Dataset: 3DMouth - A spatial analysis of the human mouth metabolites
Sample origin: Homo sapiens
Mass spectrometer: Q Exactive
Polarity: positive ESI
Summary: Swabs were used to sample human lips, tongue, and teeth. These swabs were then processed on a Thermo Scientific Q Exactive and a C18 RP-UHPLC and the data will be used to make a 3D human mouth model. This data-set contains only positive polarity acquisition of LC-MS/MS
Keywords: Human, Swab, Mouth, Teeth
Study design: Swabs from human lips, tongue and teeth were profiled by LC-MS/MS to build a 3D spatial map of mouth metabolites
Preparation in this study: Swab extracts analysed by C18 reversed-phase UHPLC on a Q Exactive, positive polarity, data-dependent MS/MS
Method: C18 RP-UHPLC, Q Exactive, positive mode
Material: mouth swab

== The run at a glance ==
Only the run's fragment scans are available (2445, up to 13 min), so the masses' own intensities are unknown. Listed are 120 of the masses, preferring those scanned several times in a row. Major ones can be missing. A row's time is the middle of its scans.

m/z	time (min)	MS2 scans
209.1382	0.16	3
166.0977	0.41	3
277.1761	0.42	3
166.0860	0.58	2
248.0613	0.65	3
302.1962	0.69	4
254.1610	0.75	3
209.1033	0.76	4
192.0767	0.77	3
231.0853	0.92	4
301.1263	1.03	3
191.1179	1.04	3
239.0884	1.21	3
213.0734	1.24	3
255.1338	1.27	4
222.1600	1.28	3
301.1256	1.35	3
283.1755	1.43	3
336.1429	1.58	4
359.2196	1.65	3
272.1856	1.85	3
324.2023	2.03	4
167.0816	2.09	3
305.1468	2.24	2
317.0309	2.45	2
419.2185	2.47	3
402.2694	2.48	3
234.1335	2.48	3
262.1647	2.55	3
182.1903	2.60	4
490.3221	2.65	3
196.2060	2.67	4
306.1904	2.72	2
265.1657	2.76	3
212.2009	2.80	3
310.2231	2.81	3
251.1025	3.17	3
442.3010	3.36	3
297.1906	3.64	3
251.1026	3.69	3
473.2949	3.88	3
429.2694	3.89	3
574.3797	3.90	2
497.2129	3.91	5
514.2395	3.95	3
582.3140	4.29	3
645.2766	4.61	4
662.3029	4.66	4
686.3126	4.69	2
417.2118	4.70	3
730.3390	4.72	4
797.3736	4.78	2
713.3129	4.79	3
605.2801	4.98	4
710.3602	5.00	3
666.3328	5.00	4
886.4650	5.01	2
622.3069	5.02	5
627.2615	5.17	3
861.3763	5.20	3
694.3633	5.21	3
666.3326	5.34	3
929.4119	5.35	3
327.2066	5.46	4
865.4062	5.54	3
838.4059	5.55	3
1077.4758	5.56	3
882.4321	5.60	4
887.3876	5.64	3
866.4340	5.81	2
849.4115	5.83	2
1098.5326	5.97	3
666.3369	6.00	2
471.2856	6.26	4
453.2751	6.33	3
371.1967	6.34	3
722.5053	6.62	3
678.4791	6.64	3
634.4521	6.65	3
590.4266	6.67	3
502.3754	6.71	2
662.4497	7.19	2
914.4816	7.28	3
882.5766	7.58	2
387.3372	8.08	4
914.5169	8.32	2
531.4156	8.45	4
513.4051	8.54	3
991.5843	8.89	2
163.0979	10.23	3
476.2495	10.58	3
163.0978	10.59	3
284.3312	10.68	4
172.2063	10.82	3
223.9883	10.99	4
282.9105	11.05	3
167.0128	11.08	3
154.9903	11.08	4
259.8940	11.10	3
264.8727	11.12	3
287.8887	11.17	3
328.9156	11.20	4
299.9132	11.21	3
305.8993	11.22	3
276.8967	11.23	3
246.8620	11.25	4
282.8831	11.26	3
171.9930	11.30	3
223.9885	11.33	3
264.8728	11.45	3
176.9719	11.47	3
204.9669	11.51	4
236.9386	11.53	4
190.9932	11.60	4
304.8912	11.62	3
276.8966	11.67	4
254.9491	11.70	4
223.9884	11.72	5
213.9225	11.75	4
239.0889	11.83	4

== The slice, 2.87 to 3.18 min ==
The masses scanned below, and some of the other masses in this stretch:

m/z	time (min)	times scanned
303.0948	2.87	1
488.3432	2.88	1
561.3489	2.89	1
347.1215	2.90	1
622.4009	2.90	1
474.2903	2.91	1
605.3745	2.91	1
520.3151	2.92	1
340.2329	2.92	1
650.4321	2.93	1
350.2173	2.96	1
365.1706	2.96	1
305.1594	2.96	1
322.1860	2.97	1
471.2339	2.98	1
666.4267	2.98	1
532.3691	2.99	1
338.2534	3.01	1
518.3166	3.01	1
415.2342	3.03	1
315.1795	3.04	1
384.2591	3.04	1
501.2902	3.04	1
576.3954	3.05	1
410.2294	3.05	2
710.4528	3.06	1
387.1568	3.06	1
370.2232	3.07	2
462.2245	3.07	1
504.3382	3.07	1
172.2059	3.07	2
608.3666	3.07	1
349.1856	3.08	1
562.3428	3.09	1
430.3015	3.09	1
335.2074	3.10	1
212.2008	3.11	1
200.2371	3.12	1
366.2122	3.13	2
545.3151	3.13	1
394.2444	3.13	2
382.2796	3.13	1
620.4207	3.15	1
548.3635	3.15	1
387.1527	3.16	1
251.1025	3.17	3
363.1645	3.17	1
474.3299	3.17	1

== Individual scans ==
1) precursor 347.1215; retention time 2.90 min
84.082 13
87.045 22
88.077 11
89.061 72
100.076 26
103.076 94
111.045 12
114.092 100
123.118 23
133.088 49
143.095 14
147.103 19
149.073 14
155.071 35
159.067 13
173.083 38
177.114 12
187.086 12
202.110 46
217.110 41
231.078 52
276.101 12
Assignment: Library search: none. No formula scored well. Low-mass fragments fit 123.118 C9H15+, 89.061 C4H9O2+, 88.077 C4H10NO+, 87.045 C4H7O2+, 84.082 C5H10N+. Possible markers: 89.061 (polyethylene glycol unit).

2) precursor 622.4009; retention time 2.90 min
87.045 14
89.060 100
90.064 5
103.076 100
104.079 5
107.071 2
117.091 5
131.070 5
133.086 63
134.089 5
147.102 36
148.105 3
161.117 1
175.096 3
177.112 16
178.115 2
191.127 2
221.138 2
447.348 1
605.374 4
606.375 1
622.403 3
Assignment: [M+NH4]+ of C27H56O14; best candidate, uncertain: COCCOCCOCCOCCOCCOCCOCCOCCOCCOCCOCCOCCOCCO. Class: Organooxygen compounds.
Ranked candidates for C27H56O14 [M+NH4]+: 65% COCCOCCOCCOCCOCCOCCOCCOCCOCCOCCOCCOCCOCCO; 35% something else
Peak assignments: 87.045 C4H7O2+; 89.060 C4H9O2+; 103.076 C5H11O2+; 117.091 C6H13O2+; 131.070 C6H11O3+; 147.102 C7H15O3+; 177.112 C8H17O4+; 605.374 C27H57O14+; 622.403 C27H60NO14+ (precursor)

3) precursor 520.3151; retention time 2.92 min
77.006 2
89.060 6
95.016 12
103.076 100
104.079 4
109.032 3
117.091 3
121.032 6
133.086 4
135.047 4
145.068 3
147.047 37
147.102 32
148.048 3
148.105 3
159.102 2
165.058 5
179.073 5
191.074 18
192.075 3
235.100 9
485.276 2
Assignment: Best ion formula, uncertain: C22H50NO10S+.
Peak assignments: 89.060 C4H9O2+; 95.016 C2H7O2S+; 103.076 C5H11O2+; 121.032 C4H9O2S+; 135.047 C5H11O2S+; 147.047 C6H11O2S+; 147.102 C7H15O3+; 165.058 C6H13O3S+; 179.073 C7H15O3S+; 191.074 C8H15O3S+

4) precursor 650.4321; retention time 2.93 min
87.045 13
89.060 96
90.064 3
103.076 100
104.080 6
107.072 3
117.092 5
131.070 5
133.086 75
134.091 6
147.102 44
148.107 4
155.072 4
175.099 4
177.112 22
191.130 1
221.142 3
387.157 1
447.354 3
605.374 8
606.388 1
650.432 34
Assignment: Ion C29H64NO14+, likely [M+NH4]+ of C29H60O14; structure open. Class: Organooxygen compounds.
Peak assignments: 87.045 C4H7O2+; 89.060 C4H9O2+; 103.076 C5H11O2+; 117.092 C6H13O2+; 131.070 C6H11O3+; 147.102 C7H15O3+; 177.112 C8H17O4+; 605.374 C27H57O14+; 650.432 C29H64NO14+ (precursor)

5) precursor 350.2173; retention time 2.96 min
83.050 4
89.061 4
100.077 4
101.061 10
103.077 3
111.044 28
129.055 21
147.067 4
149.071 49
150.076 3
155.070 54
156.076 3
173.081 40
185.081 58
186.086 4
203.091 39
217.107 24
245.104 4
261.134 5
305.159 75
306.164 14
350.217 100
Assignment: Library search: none. Ranked ion formulas (unconfirmed): C16H32NO7+, score 0.58. Under C16H32NO7+: fragment formulas: 305.159 C14H25O7+, 261.134 C12H21O6+, 217.107 C10H17O5+, 203.091 C9H15O5+, 185.081 C9H13O4+, 147.067 C6H11O4+, 129.055 C6H9O3+, 111.044 C6H7O2+, 101.061 C5H9O2+, 89.061 C4H9O2+, 83.050 C5H7O+. Losses from the precursor: C2H7N to 305.159.

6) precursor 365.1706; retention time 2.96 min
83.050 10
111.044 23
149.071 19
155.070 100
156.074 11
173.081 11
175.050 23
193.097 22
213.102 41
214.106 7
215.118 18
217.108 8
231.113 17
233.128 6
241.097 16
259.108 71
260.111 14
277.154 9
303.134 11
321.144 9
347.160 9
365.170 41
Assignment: Ion C18H25N2O6+, likely [M+H]+ of C18H24N2O6; structure open.
Peak assignments: 83.050 C5H7O+; 111.044 C6H7O2+; 149.071 C8H9N2O+; 175.050 C9H7N2O2+; 193.097 C10H13N2O2+; 213.102 C13H13N2O+; 215.118 C13H15N2O+; 217.108 C10H17O5+; 231.113 C13H15N2O2+; 233.128 C13H17N2O2+; 259.108 C14H15N2O3+; 277.154 C15H21N2O3+; 303.134 C16H19N2O4+; 321.144 C16H21N2O5+; 347.160 C18H23N2O5+; 365.170 C18H25N2O6+ (precursor)

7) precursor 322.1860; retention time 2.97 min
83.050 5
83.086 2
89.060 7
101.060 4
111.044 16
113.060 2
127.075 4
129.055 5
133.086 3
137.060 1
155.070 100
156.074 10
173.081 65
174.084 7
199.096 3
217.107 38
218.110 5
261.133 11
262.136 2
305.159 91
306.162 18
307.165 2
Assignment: [M+NH4]+ of C14H24O7; best candidate, uncertain: 1,4,7,10,13-pentaoxacyclononadecane-14,19-dione, O=C1CCCCC(=O)OCCOCCOCCOCCO1.
Ranked candidates for C14H24O7 [M+NH4]+: 53% 1,4,7,10,13-pentaoxacyclononadecane-14,19-dione, O=C1CCCCC(=O)OCCOCCOCCOCCO1; 47% something else
Peak assignments: 83.050 C5H7O+; 89.060 C4H9O2+; 111.044 C6H7O2+; 129.055 C6H9O3+; 217.107 C10H17O5+; 261.133 C12H21O6+; 305.159 C14H25O7+

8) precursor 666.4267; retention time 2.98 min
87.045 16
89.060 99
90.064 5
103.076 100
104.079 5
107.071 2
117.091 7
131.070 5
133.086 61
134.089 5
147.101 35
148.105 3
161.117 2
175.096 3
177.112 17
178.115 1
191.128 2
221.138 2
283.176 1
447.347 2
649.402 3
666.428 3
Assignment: Likely COCCOCCOCCOCCOCCOCCOCCOCCOCCOCCOCCOCCOCCOCCO (C29H60O15, [M+NH4]+).
Ranked candidates for C29H60O15 [M+NH4]+: 72% COCCOCCOCCOCCOCCOCCOCCOCCOCCOCCOCCOCCOCCOCCO; 28% something else
Peak assignments: 87.045 C4H7O2+; 89.060 C4H9O2+; 103.076 C5H11O2+; 117.091 C6H13O2+; 131.070 C6H11O3+; 147.101 C7H15O3+; 177.112 C8H17O4+; 666.428 C29H64NO15+ (precursor)

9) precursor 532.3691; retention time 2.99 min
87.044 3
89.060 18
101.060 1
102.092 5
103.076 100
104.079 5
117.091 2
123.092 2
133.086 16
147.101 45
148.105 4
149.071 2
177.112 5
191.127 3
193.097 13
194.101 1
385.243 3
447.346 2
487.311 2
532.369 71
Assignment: Best ion formula, uncertain: C24H54NO11+.
Ranked candidates for C24H50O11 [M+NH4]+: 38% COCCOCCOCCOCCOCCOCCOCCOCCOCCOCCOC(C)C; 62% something else
Peak assignments: 89.060 C4H9O2+; 103.076 C5H11O2+; 147.101 C7H15O3+; 177.112 C8H17O4+; 532.369 C24H54NO11+ (precursor)

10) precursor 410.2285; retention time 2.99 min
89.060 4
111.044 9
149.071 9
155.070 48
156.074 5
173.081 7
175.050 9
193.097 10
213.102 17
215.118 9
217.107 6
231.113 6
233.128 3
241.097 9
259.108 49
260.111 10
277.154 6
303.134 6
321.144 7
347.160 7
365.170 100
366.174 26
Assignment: Best ion formula, uncertain: C20H32N3O6+.
Peak assignments: 111.044 C6H7O2+; 149.071 C8H9N2O+; 175.050 C9H7N2O2+; 193.097 C10H13N2O2+; 213.102 C13H13N2O+; 215.118 C13H15N2O+; 217.107 C10H17O5+; 231.113 C13H15N2O2+; 277.154 C15H21N2O3+; 321.144 C16H21N2O5+; 347.160 C18H23N2O5+; 365.170 C18H25N2O6+

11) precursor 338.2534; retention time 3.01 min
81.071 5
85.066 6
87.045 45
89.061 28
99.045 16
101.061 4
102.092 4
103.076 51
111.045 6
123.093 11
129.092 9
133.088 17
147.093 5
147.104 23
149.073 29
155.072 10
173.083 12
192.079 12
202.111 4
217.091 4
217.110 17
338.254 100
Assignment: Best ion formula, uncertain: C16H36NO6+.
Ranked candidates for C16H32O6 [M+NH4]+: 13% C=CCOCCOCCOCCOCCOCCOC(C)C; 9% C=CCOCCOCCOCCOCCOCCOCCC (in silico); 78% something else
Peak assignments: 81.071 C6H9+; 85.066 C5H9O+; 87.045 C4H7O2+; 89.061 C4H9O2+; 99.045 C5H7O2+; 101.061 C5H9O2+; 103.076 C5H11O2+; 111.045 C6H7O2+; 129.092 C7H13O2+; 147.104 C7H15O3+; 338.254 C16H36NO6+ (precursor)

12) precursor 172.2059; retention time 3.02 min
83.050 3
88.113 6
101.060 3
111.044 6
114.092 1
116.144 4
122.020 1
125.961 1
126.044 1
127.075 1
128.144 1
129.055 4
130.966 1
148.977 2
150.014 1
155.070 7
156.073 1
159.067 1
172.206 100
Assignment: Best ion formula, uncertain: C11H26N+. The call may need more than this one scan.

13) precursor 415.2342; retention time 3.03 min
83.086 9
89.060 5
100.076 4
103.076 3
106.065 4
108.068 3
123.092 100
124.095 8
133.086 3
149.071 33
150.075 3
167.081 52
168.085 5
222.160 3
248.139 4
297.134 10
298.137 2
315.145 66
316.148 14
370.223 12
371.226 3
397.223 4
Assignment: Best ion formula, uncertain: C22H31N4O4+.
Peak assignments: 83.086 C6H11+; 123.092 C7H11N2+; 149.071 C8H9N2O+; 167.081 C8H11N2O2+; 248.139 C13H18N3O2+; 297.134 C16H17N4O2+; 315.145 C16H19N4O3+

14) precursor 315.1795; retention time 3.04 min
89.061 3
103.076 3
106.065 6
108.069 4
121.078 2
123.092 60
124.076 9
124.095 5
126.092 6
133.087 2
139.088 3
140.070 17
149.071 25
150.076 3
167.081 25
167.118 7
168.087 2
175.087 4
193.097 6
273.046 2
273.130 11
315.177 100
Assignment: Composition C14H28NaO6+; not identified further. Another ion of the same compound would help confirm this. Much of the strong signal is not assigned to this ion.

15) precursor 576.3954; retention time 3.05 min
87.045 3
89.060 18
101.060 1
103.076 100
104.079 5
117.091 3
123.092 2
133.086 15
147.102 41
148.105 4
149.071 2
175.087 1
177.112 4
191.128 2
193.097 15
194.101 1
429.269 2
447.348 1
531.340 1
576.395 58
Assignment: Ion C26H58NO12+, likely [M+NH4]+ of C26H54O12; structure open. Class: Organooxygen compounds.
Ranked candidates for C26H54O12 [M+NH4]+: 47% COCCOCCOCCOCCOCCOCCOCCOCCOCCOCCOCCOC(C)C; 10% CCCOCCOCCOCCOCCOCCOCCOCCOCCOCCOCCOCCOC; 3% CCOCCOCCOCCOCCOCCOCCOCCOCCOCCOCCOCCOCC; 40% something else
Peak assignments: 89.060 C4H9O2+; 103.076 C5H11O2+; 147.102 C7H15O3+; 576.395 C26H58NO12+ (precursor)

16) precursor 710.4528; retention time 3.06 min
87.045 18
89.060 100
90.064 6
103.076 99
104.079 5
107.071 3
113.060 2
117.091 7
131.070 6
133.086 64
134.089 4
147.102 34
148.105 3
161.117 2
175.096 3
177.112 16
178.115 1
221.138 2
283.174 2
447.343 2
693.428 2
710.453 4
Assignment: [M+NH4]+ of C31H64O16; best candidate, uncertain: COCCOCCOCCOCCOCCOCCOCCOCCOCCOCCOCCOCCOCCOCCOCCO. Class: Organooxygen compounds.
Ranked candidates for C31H64O16 [M+NH4]+: 62% COCCOCCOCCOCCOCCOCCOCCOCCOCCOCCOCCOCCOCCOCCOCCO; 38% something else
Peak assignments: 87.045 C4H7O2+; 89.060 C4H9O2+; 103.076 C5H11O2+; 117.091 C6H13O2+; 131.070 C6H11O3+; 147.102 C7H15O3+; 177.112 C8H17O4+; 710.453 C31H68NO16+ (precursor)

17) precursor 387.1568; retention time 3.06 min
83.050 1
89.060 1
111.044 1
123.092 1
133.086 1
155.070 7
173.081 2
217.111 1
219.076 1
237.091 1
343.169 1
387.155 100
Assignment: Best ion formula, uncertain: C20H23N2O6+.
Peak assignments: 83.050 C5H7O+; 89.060 C4H9O2+; 111.044 C6H7O2+; 123.092 C7H11N2+; 219.076 C11H11N2O3+; 237.091 C16H13O2+; 343.169 C19H23N2O4+; 387.155 C20H23N2O6+ (precursor)

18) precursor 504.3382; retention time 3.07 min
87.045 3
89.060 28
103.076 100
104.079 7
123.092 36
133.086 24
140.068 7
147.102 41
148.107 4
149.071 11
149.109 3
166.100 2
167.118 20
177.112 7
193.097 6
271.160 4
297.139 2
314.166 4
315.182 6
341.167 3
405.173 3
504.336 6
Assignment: Ion C22H50NO11+, likely [M+NH4]+ of C22H46O11; structure open.
Ranked candidates for C22H46O11 [M+NH4]+: 27% COCCOCCOCCOCCOCCOCCOCCOCCOCCOCCOC; 73% something else
Peak assignments: 89.060 C4H9O2+; 103.076 C5H11O2+; 147.102 C7H15O3+; 177.112 C8H17O4+; 504.336 C22H50NO11+ (precursor)

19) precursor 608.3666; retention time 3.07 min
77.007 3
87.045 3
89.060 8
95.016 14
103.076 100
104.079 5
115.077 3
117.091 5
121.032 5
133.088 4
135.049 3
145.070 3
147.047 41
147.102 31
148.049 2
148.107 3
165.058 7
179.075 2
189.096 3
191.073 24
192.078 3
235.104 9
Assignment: Best ion formula, uncertain: C26H58NO12S+.
Peak assignments: 89.060 C4H9O2+; 95.016 C2H7O2S+; 103.076 C5H11O2+; 117.091 C6H13O2+; 121.032 C4H9O2S+; 147.047 C6H11O2S+; 147.102 C7H15O3+; 165.058 C6H13O3S+; 191.073 C8H15O3S+

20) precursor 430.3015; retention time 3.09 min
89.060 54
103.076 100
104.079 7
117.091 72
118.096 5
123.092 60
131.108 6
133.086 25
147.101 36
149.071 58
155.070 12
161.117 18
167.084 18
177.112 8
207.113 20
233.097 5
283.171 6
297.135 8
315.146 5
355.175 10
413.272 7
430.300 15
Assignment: Best ion formula, uncertain: C19H44NO9+.
Peak assignments: 89.060 C4H9O2+; 103.076 C5H11O2+; 117.091 C6H13O2+; 131.108 C7H15O2+; 147.101 C7H15O3+; 161.117 C8H17O3+; 177.112 C8H17O4+; 413.272 C19H41O9+; 430.300 C19H44NO9+ (precursor)

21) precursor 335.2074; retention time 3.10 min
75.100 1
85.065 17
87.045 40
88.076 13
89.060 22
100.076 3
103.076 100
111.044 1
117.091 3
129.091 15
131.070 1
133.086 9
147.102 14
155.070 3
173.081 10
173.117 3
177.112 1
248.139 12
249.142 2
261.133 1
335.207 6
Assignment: Ion C17H27N4O3+, likely [M+H]+ of C17H26N4O3; structure open. A better scan would help confirm this.
Peak assignments: 85.065 C5H9O+; 87.045 C4H7O2+; 88.076 C4H10NO+; 103.076 C5H11O2+; 129.091 C7H13O2+; 147.102 C7H15O3+; 248.139 C13H18N3O2+; 335.207 C17H27N4O3+ (precursor)

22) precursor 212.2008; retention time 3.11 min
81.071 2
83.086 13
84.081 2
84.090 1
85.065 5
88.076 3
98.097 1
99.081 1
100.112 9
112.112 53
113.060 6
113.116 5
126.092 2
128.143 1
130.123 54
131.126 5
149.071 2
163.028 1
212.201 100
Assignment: Ion C13H26NO+, likely [M+H]+ of C13H25NO; structure open.
Peak assignments: 83.086 C6H11+; 85.065 C5H9O+; 88.076 C4H10NO+; 100.112 C6H14N+; 112.112 C7H14N+; 130.123 C7H16NO+; 212.201 C13H26NO+ (precursor)

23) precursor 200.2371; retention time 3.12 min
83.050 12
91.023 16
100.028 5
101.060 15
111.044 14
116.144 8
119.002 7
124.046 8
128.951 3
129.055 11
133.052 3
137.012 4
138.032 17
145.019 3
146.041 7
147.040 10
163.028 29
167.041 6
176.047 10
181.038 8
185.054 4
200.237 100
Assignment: Best ion formula, uncertain: C13H30N+. Much of the strong signal is not assigned to this ion.

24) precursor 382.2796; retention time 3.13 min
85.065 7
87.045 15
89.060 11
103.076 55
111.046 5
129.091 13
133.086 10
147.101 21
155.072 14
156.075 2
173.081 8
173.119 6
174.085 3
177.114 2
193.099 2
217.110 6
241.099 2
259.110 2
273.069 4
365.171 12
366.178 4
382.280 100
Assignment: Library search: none. Ranked ion formulas (unconfirmed): C18H40NO7+, score 0.62. Under C18H40NO7+: peaks explained: 173.119 C9H17O3+, 147.101 C7H15O3+, 129.091 C7H13O2+, 111.046 C6H7O2+, 103.076 C5H11O2+, 89.060 C4H9O2+, 87.045 C4H7O2+, 85.065 C5H9O+.

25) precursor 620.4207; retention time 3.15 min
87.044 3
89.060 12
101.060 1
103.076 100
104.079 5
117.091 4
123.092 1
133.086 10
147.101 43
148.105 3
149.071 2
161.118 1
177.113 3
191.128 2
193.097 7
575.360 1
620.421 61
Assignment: Ion C28H62NO13+, likely [M+NH4]+ of C28H58O13; structure open. Class: Organooxygen compounds.
Peak assignments: 89.060 C4H9O2+; 103.076 C5H11O2+; 117.091 C6H13O2+; 147.101 C7H15O3+; 620.421 C28H62NO13+ (precursor)

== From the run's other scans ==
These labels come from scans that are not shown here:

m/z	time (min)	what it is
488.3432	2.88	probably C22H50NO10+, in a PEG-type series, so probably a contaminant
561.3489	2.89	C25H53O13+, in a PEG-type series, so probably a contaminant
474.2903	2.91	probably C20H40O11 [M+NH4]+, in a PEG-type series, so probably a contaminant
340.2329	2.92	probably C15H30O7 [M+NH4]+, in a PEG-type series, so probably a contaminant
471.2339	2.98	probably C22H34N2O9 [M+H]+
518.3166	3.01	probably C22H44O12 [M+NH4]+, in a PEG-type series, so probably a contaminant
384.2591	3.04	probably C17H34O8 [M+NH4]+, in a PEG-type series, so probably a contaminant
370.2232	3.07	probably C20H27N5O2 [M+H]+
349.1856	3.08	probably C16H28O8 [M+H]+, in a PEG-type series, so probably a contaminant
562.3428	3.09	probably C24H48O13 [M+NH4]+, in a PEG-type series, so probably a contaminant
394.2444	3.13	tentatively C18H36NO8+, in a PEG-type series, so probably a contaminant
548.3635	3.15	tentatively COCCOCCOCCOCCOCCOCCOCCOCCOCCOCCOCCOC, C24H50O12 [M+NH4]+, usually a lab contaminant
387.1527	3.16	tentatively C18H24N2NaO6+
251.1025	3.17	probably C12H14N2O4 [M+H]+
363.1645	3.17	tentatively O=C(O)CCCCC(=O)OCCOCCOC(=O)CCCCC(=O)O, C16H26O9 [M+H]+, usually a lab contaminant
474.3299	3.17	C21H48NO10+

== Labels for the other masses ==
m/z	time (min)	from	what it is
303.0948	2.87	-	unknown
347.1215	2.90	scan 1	unknown
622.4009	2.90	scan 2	tentatively COCCOCCOCCOCCOCCOCCOCCOCCOCCOCCOCCOCCOCCO, C27H56O14 [M+NH4]+, usually a lab contaminant
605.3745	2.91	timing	probably [M+H]+ of the molecule that gives 622.4009 (tentatively COCCOCCOCCOCCOCCOCCOCCOCCOCCOCCOCCOCCOCCO), usually a lab contaminant
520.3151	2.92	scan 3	tentatively C22H50NO10S+
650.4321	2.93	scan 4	probably C29H60O14 [M+NH4]+, in a PEG-type series, so probably a contaminant
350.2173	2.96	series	probably a PEG-type polymer or detergent, one of a series 44.026 Da apart in neutral mass
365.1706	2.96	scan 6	probably C18H24N2O6 [M+H]+
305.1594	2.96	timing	probably [M+H]+ of the molecule that gives 322.1860 (C14H24O7), usually a lab contaminant
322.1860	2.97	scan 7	tentatively 1,4,7,10,13-pentaoxacyclononadecane-14,19-dione, C14H24O7 [M+NH4]+, usually a lab contaminant
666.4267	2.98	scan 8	likely COCCOCCOCCOCCOCCOCCOCCOCCOCCOCCOCCOCCOCCOCCO, C29H60O15 [M+NH4]+, usually a lab contaminant
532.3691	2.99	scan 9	tentatively C24H54NO11+, in a PEG-type series, so probably a contaminant
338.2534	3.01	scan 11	tentatively C16H36NO6+, in a PEG-type series, so probably a contaminant
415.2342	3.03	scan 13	tentatively C22H31N4O4+
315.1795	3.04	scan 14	probably C14H28NaO6+ (the spectrum may be mixed)
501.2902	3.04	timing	probably [M+H]+ of the molecule that gives 518.3166 (C22H44O12), in a PEG-type series, so probably a contaminant
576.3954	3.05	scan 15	probably C26H54O12 [M+NH4]+, in a PEG-type series, so probably a contaminant
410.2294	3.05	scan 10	tentatively C20H32N3O6+
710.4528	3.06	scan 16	tentatively COCCOCCOCCOCCOCCOCCOCCOCCOCCOCCOCCOCCOCCOCCOCCO, C31H64O16 [M+NH4]+, usually a lab contaminant
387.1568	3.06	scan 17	tentatively C20H23N2O6+
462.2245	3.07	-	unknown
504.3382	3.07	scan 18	probably C22H46O11 [M+NH4]+
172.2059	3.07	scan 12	tentatively C11H26N+
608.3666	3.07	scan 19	tentatively C26H58NO12S+
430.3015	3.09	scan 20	tentatively C19H44NO9+
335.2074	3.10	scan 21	probably C17H26N4O3 [M+H]+
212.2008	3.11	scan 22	probably C13H25NO [M+H]+
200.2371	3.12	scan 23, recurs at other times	tentatively C13H30N+ (the spectrum may be mixed) (perhaps background, or a peak's tail)
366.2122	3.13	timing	probably [M+NH4]+ of the molecule that gives 349.1856 (C16H28O8), in a PEG-type series, so probably a contaminant
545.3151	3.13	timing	probably [M+H]+ of the molecule that gives 562.3428 (C24H48O13), in a PEG-type series, so probably a contaminant
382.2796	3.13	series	probably a PEG-type polymer or detergent, one of a series 44.026 Da apart in neutral mass
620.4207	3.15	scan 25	probably C28H58O13 [M+NH4]+, in a PEG-type series, so probably a contaminant

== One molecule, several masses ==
- At 2.90 min, 2 masses probably come from one molecule, tentatively COCCOCCOCCOCCOCCOCCOCCOCCOCCOCCOCCOCCOCCO (C27H56O14), usually a lab contaminant: 622.4009 [M+NH4]+ and 605.3745 [M+H]+.
- At 2.97 min, 2 masses probably come from one molecule, tentatively 1,4,7,10,13-pentaoxacyclononadecane-14,19-dione (C14H24O7), usually a lab contaminant: 322.1860 [M+NH4]+ and 305.1594 [M+H]+.
- At 3.01 min, 2 masses probably come from one molecule, C22H44O12, in a PEG-type series, so probably a contaminant: 518.3166 [M+NH4]+ and 501.2902 [M+H]+.
- At 3.08 min, 2 masses probably come from one molecule, C16H28O8, in a PEG-type series, so probably a contaminant: 349.1856 [M+H]+ and 366.2122 [M+NH4]+.
- At 3.09 min, 2 masses probably come from one molecule, C24H48O13, in a PEG-type series, so probably a contaminant: 562.3428 [M+NH4]+ and 545.3151 [M+H]+.